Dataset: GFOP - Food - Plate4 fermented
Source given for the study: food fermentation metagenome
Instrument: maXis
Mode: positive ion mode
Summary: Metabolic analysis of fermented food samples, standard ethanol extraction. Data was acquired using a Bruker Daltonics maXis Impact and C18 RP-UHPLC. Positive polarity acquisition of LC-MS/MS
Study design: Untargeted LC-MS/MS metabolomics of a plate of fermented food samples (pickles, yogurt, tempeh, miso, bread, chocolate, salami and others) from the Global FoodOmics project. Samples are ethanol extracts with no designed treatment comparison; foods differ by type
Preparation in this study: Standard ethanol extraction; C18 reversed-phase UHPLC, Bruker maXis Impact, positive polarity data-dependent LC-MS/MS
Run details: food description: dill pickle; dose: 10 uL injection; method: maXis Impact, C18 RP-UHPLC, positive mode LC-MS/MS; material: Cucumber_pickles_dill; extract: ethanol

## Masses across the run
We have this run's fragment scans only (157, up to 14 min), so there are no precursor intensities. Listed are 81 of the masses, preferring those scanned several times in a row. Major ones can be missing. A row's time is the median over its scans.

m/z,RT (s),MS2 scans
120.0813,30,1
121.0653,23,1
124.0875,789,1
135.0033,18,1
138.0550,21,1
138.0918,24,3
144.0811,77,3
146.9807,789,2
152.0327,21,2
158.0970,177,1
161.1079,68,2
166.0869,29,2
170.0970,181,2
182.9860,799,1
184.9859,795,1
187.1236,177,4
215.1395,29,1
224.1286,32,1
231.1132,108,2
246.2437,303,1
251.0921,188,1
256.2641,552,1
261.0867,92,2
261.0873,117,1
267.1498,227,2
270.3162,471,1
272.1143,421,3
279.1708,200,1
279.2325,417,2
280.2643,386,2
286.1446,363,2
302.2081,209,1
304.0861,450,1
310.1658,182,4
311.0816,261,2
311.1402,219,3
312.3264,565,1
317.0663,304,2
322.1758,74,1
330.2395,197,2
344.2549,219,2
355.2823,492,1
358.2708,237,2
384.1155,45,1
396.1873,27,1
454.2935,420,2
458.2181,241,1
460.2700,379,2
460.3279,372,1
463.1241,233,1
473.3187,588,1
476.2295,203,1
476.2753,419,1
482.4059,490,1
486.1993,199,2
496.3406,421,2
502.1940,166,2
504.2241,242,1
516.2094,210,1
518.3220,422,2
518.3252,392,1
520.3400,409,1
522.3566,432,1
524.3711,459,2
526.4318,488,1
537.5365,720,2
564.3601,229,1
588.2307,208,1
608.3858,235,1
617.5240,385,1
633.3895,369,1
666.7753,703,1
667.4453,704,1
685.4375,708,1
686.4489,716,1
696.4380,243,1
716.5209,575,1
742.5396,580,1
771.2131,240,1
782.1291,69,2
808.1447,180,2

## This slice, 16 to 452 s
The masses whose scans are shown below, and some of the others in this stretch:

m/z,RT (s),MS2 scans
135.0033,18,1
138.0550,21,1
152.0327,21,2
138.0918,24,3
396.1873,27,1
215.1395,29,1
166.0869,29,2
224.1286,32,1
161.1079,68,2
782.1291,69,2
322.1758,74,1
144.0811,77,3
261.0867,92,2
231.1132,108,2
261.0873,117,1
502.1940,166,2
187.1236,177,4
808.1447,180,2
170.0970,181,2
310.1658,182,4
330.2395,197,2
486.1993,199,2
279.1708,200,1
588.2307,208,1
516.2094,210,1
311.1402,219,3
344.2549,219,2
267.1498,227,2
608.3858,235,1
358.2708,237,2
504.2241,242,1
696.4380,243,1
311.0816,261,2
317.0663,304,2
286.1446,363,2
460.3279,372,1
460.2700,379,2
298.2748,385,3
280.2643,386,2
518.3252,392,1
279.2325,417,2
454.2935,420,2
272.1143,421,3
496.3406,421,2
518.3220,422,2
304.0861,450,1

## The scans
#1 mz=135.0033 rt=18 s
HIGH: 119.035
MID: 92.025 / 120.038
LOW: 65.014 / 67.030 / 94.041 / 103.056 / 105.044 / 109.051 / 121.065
Unknown.

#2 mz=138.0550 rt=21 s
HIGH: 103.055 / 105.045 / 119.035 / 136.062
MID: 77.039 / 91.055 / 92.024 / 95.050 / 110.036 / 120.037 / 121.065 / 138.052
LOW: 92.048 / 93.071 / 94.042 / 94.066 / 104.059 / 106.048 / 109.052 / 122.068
Ion formula C7H8NO2+; adduct and structure open. This scan alone may not settle the call.

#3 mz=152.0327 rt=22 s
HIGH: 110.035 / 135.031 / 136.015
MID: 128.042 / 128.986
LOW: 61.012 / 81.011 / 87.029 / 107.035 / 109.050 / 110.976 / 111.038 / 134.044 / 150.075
By mass alone: 110.035 C4H4N3O+.

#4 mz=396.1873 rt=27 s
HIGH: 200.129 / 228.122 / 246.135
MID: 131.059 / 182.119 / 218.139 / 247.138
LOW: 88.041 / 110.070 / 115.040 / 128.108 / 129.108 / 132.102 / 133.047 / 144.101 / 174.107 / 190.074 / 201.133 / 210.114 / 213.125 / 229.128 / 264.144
Ion C16H30NO10+, likely [M+H]+ of C16H29NO10; structure open.
Annotated peaks: 264.144: C11H22NO6+ | 246.135: C11H20NO5+ | 218.139: C10H20NO4+ | 210.114: C11H16NO3+ | 200.129: C10H18NO3+ | 132.102: C6H14NO2+ | 115.040: C5H7O3+

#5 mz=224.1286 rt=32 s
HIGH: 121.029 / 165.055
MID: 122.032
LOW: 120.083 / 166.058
Ion C12H18NO3+, likely [M]+ of C12H18NO3; structure open.
Chance of each structure for C12H18NO3 [M]+: 4-Hydroxybenzoylcholine, C[N+](C)(C)CCOC(=O)c1ccc(O)cc1 (31%) | none of these (69%)
Annotated peaks: 165.055: C9H9O3+ | 121.029: C7H5O2+

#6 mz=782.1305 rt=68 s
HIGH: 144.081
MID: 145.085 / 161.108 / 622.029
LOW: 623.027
By mass alone: 161.108 C10H13N2+, 144.081 C10H10N+.

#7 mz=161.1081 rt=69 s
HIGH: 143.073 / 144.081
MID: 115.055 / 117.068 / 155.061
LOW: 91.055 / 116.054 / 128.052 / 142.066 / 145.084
Likely Tryptamine, NCCc1c[nH]c2ccccc12 (C10H12N2, [M+H]+). Class: Indoles and derivatives.
Chance of each structure for C10H12N2 [M+H]+: Tryptamine, NCCc1c[nH]c2ccccc12 (83%) | none of these (17%)
Annotated peaks: 144.081: C10H10N+ | 143.073: C10H9N+• | 115.055: C9H7+ | 91.055: C7H7+

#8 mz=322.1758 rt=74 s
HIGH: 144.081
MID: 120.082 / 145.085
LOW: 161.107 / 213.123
By mass alone: 161.107 C10H13N2+, 144.081 C10H10N+. Candidate ion formulas, none certain: C16H24N3O4+ 0.08.

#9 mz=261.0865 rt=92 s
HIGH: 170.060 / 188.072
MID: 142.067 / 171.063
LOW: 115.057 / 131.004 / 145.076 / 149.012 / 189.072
Tentatively O=C(O)C1Cc2c([nH]c3ccccc23)C(C(=O)O)N1 (C13H12N2O4, [M+H]+).
Chance of each structure for C13H12N2O4 [M+H]+: O=C(O)C1Cc2c([nH]c3ccccc23)C(C(=O)O)N1 (59%) | none of these (41%)
Annotated peaks: 188.072: C11H10NO2+ | 170.060: C11H8NO+ | 145.076: C9H9N2+ | 142.067: C10H8N+

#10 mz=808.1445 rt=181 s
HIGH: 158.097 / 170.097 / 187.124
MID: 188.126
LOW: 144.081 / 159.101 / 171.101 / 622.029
By mass alone: 170.097 C12H12N+, 158.097 C11H12N+.

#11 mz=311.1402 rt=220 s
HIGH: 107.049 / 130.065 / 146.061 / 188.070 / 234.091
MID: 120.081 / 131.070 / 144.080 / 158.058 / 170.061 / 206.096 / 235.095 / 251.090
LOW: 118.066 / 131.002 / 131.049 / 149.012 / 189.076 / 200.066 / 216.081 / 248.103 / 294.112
Ion formula C18H19N2O3+; adduct and structure open.
Annotated peaks: 234.091: C16H12NO+ | 216.081: C16H10N+ | 206.096: C15H12N+ | 170.061: C11H8NO+ | 146.061: C9H8NO+ | 144.080: C10H10N+ | 131.049: C9H7O+ | 130.065: C9H8N+ | 120.081: C8H10N+ | 118.066: C8H8N+ | 107.049: C7H7O+

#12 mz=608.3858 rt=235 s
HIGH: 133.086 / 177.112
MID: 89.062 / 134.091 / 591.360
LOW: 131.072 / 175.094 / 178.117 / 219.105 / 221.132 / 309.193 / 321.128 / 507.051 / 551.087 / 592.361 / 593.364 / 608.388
Likely HO-PEG13-OH, OCCOCCOCCOCCOCCOCCOCCOCCOCCOCCOCCOCCOCCO (C26H54O14, [M+NH4]+). Class: Organooxygen compounds.
Chance of each structure for C26H54O14 [M+NH4]+: HO-PEG13-OH, OCCOCCOCCOCCOCCOCCOCCOCCOCCOCCOCCOCCOCCO (82%) | none of these (18%)
Annotated peaks: 608.388: C26H58NO14+ precursor | 591.360: C26H55O14+ | 309.193: C14H29O7+ (piece *CCOCCOCCOCCOCCOCCOCCO) | 221.132: C17H17+ | 177.112: C8H17O4+ (piece *CCOCCOCCOCCO) | 133.086: C6H13O3+ (piece *CCOCCOCCO)

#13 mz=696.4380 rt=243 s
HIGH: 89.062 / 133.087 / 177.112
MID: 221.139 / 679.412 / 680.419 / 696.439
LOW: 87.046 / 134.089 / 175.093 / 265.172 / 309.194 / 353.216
Likely HO-PEG15-OH, OCCOCCOCCOCCOCCOCCOCCOCCOCCOCCOCCOCCOCCOCCOCCO (C30H62O16, [M+NH4]+). Class: Organooxygen compounds.
Chance of each structure for C30H62O16 [M+NH4]+: HO-PEG15-OH, OCCOCCOCCOCCOCCOCCOCCOCCOCCOCCOCCOCCOCCOCCOCCO (75%) | none of these (25%)
Annotated peaks: 696.439: C30H66NO16+ precursor | 679.412: C30H63O16+ | 221.139: C10H21O5+ (piece *CCOCCOCCOCCOCCO) | 177.112: C8H17O4+ (piece *CCOCCOCCOCCO) | 133.087: C6H13O3+ (piece *CCOCCOCCO)

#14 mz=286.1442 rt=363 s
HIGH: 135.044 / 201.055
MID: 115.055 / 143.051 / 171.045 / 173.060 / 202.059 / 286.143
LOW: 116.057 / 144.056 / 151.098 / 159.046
Tentative composition C17H20NO3+. This spectrum alone may not be enough to confirm it.
Annotated peaks: 286.143: C17H20NO3+ precursor | 201.055: C12H9O3+ | 173.060: C11H9O2+ | 171.045: C11H7O2+ | 135.044: C8H7O2+ | 115.055: C9H7+

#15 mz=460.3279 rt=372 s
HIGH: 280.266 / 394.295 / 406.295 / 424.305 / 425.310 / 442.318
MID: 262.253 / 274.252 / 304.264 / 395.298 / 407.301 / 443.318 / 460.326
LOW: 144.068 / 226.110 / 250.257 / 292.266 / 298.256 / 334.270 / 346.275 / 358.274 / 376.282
Ion formula C24H46NO7+; adduct and structure open.

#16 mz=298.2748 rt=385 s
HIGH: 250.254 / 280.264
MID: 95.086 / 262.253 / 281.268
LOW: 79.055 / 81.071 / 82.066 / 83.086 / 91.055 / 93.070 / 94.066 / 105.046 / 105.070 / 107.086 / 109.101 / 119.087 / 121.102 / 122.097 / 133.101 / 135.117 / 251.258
A weak lead: SPB 18:2;O2, C18H35NO2, [M+H]+.
Annotated peaks: 280.264: C18H34NO+ | 262.253: C18H32N+ | 250.254: C17H32N+ | 133.101: C10H13+ | 121.102: C9H13+ | 119.087: C9H11+ | 109.101: C8H13+ | 107.086: C8H11+ | 105.070: C8H9+ | 95.086: C7H11+ | 94.066: C6H8N+ | 93.070: C7H9+ | 91.055: C7H7+ | 83.086: C6H11+ | 82.066: C5H8N+ | 81.071: C6H9+ | 79.055: C6H7+

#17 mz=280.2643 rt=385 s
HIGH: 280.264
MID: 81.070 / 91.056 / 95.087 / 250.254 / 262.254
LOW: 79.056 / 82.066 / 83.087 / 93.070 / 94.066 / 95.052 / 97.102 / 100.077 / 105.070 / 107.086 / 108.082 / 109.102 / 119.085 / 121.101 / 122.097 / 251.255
Elutes with scan 16, and together they fit one molecule, C18H35NO2, as [M+H]+ there and [M+H-H2O]+ here. A weak lead: SPB 18:2;O2, C18H35NO2, [M+H-H2O]+.
Annotated peaks: 280.264: C18H34NO+ precursor | 262.254: C18H32N+ | 250.254: C17H32N+ | 122.097: C8H12N+ | 121.101: C9H13+ | 119.085: C9H11+ | 109.102: C8H13+ | 107.086: C8H11+ | 105.070: C8H9+ | 97.102: C7H13+ | 95.087: C7H11+ | 94.066: C6H8N+ | 93.070: C7H9+ | 82.066: C5H8N+ | 81.070: C6H9+

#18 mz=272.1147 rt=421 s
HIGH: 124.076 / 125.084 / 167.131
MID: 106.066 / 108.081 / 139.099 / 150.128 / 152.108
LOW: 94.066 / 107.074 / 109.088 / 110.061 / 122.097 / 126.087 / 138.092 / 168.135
By mass alone: 152.108 C9H14NO+, 150.128 C10H16N+, 138.092 C8H12NO+, 124.076 C7H10NO+, 122.097 C8H12N+, 110.061 C6H8NO+, 108.081 C7H10N+, 106.066 C7H8N+. Candidate ion formulas, none certain: C13H22NOS2+ 0.09.

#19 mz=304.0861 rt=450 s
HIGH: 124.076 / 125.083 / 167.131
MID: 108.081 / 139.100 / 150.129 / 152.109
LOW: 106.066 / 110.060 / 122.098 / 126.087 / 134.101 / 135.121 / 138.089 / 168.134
By mass alone: 150.129 C10H16N+, 108.081 C7H10N+, 106.066 C7H8N+. Candidate ion formulas, none certain: C12H18NO6S+ 0.46.

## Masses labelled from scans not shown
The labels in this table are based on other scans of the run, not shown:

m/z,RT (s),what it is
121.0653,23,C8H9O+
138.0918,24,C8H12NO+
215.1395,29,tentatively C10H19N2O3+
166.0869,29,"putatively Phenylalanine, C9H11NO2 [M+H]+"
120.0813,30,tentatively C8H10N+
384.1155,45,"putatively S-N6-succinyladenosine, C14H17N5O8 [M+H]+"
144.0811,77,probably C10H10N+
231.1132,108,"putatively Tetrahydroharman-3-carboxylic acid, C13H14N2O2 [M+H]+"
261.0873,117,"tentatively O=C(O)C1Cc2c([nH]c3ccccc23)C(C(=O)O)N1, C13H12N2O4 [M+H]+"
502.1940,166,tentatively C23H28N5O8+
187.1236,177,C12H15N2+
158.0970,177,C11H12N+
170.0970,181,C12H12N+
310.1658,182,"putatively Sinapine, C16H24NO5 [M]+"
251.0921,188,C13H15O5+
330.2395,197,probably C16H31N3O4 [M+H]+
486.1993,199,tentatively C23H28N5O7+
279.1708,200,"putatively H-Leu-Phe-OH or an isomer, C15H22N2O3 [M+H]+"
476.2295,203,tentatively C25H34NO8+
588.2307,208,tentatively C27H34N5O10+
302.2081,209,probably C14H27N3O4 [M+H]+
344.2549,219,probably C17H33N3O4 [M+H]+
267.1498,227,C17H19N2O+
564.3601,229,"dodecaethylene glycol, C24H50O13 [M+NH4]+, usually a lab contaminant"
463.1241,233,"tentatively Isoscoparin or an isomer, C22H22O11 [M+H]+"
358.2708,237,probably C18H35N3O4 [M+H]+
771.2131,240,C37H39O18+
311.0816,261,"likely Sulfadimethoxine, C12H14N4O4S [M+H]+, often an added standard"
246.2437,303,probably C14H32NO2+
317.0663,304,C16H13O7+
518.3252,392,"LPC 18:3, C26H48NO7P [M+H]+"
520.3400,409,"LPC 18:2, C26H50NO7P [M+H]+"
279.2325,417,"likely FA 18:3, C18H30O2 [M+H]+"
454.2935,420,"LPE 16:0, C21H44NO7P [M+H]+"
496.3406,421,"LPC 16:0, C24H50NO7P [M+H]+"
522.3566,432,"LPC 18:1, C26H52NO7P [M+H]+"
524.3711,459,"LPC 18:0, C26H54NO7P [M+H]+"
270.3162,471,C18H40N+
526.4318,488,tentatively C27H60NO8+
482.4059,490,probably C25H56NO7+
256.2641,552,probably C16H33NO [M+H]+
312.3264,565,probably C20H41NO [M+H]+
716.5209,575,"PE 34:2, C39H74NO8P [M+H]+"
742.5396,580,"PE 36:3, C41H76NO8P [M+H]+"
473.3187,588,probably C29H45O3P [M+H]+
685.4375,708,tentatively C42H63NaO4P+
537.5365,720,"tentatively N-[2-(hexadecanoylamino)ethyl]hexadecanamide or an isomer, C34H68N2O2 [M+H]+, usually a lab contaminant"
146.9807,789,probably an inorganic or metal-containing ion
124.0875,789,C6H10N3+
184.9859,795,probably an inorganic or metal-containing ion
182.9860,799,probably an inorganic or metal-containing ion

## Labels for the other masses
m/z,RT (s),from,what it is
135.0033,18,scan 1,unassigned
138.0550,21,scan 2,probably C7H8NO2+
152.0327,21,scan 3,unassigned
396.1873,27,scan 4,probably C16H29NO10 [M+H]+
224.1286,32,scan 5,probably C12H18NO3 [M]+
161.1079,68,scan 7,"likely Tryptamine, C10H12N2 [M+H]+"
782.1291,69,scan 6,unassigned
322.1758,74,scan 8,unassigned
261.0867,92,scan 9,"tentatively O=C(O)C1Cc2c([nH]c3ccccc23)C(C(=O)O)N1, C13H12N2O4 [M+H]+"
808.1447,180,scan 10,unassigned
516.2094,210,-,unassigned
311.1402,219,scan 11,C18H19N2O3+
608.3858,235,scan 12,"likely HO-PEG13-OH, C26H54O14 [M+NH4]+, usually a lab contaminant"
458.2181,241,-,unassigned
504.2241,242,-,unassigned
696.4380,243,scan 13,"likely HO-PEG15-OH, C30H62O16 [M+NH4]+, usually a lab contaminant"
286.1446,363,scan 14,tentatively C17H20NO3+
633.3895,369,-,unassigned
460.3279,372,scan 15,probably C24H46NO7+
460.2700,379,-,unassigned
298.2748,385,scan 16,"tentatively SPB 18:2;O2, C18H35NO2 [M+H]+"
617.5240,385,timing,probably [2M+Na]+ of the molecule that gives 298.2748 (tentatively SPB 18:2;O2)
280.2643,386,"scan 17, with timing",probably [M+H-H2O]+ of the molecule that gives 298.2748 (tentatively SPB 18:2;O2)
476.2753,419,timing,probably [M+Na]+ of the molecule that gives 454.2935 (LPE 16:0)
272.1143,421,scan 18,unassigned
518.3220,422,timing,probably [M+Na]+ of the molecule that gives 496.3406 (LPC 16:0)
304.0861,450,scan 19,unassigned
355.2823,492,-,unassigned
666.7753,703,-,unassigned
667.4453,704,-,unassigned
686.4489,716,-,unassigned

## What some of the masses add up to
- At 385 s, 3 masses probably come from one molecule, tentatively SPB 18:2;O2 (C18H35NO2): 298.2748 [M+H]+, 280.2643 [M+H-H2O]+ and 617.5240 [2M+Na]+.
- At 420 s, 2 masses probably come from one molecule, LPE 16:0 (C21H44NO7P): 454.2935 [M+H]+ and 476.2753 [M+Na]+.
- At 421 s, 2 masses probably come from one molecule, LPC 16:0 (C24H50NO7P): 496.3406 [M+H]+ and 518.3220 [M+Na]+.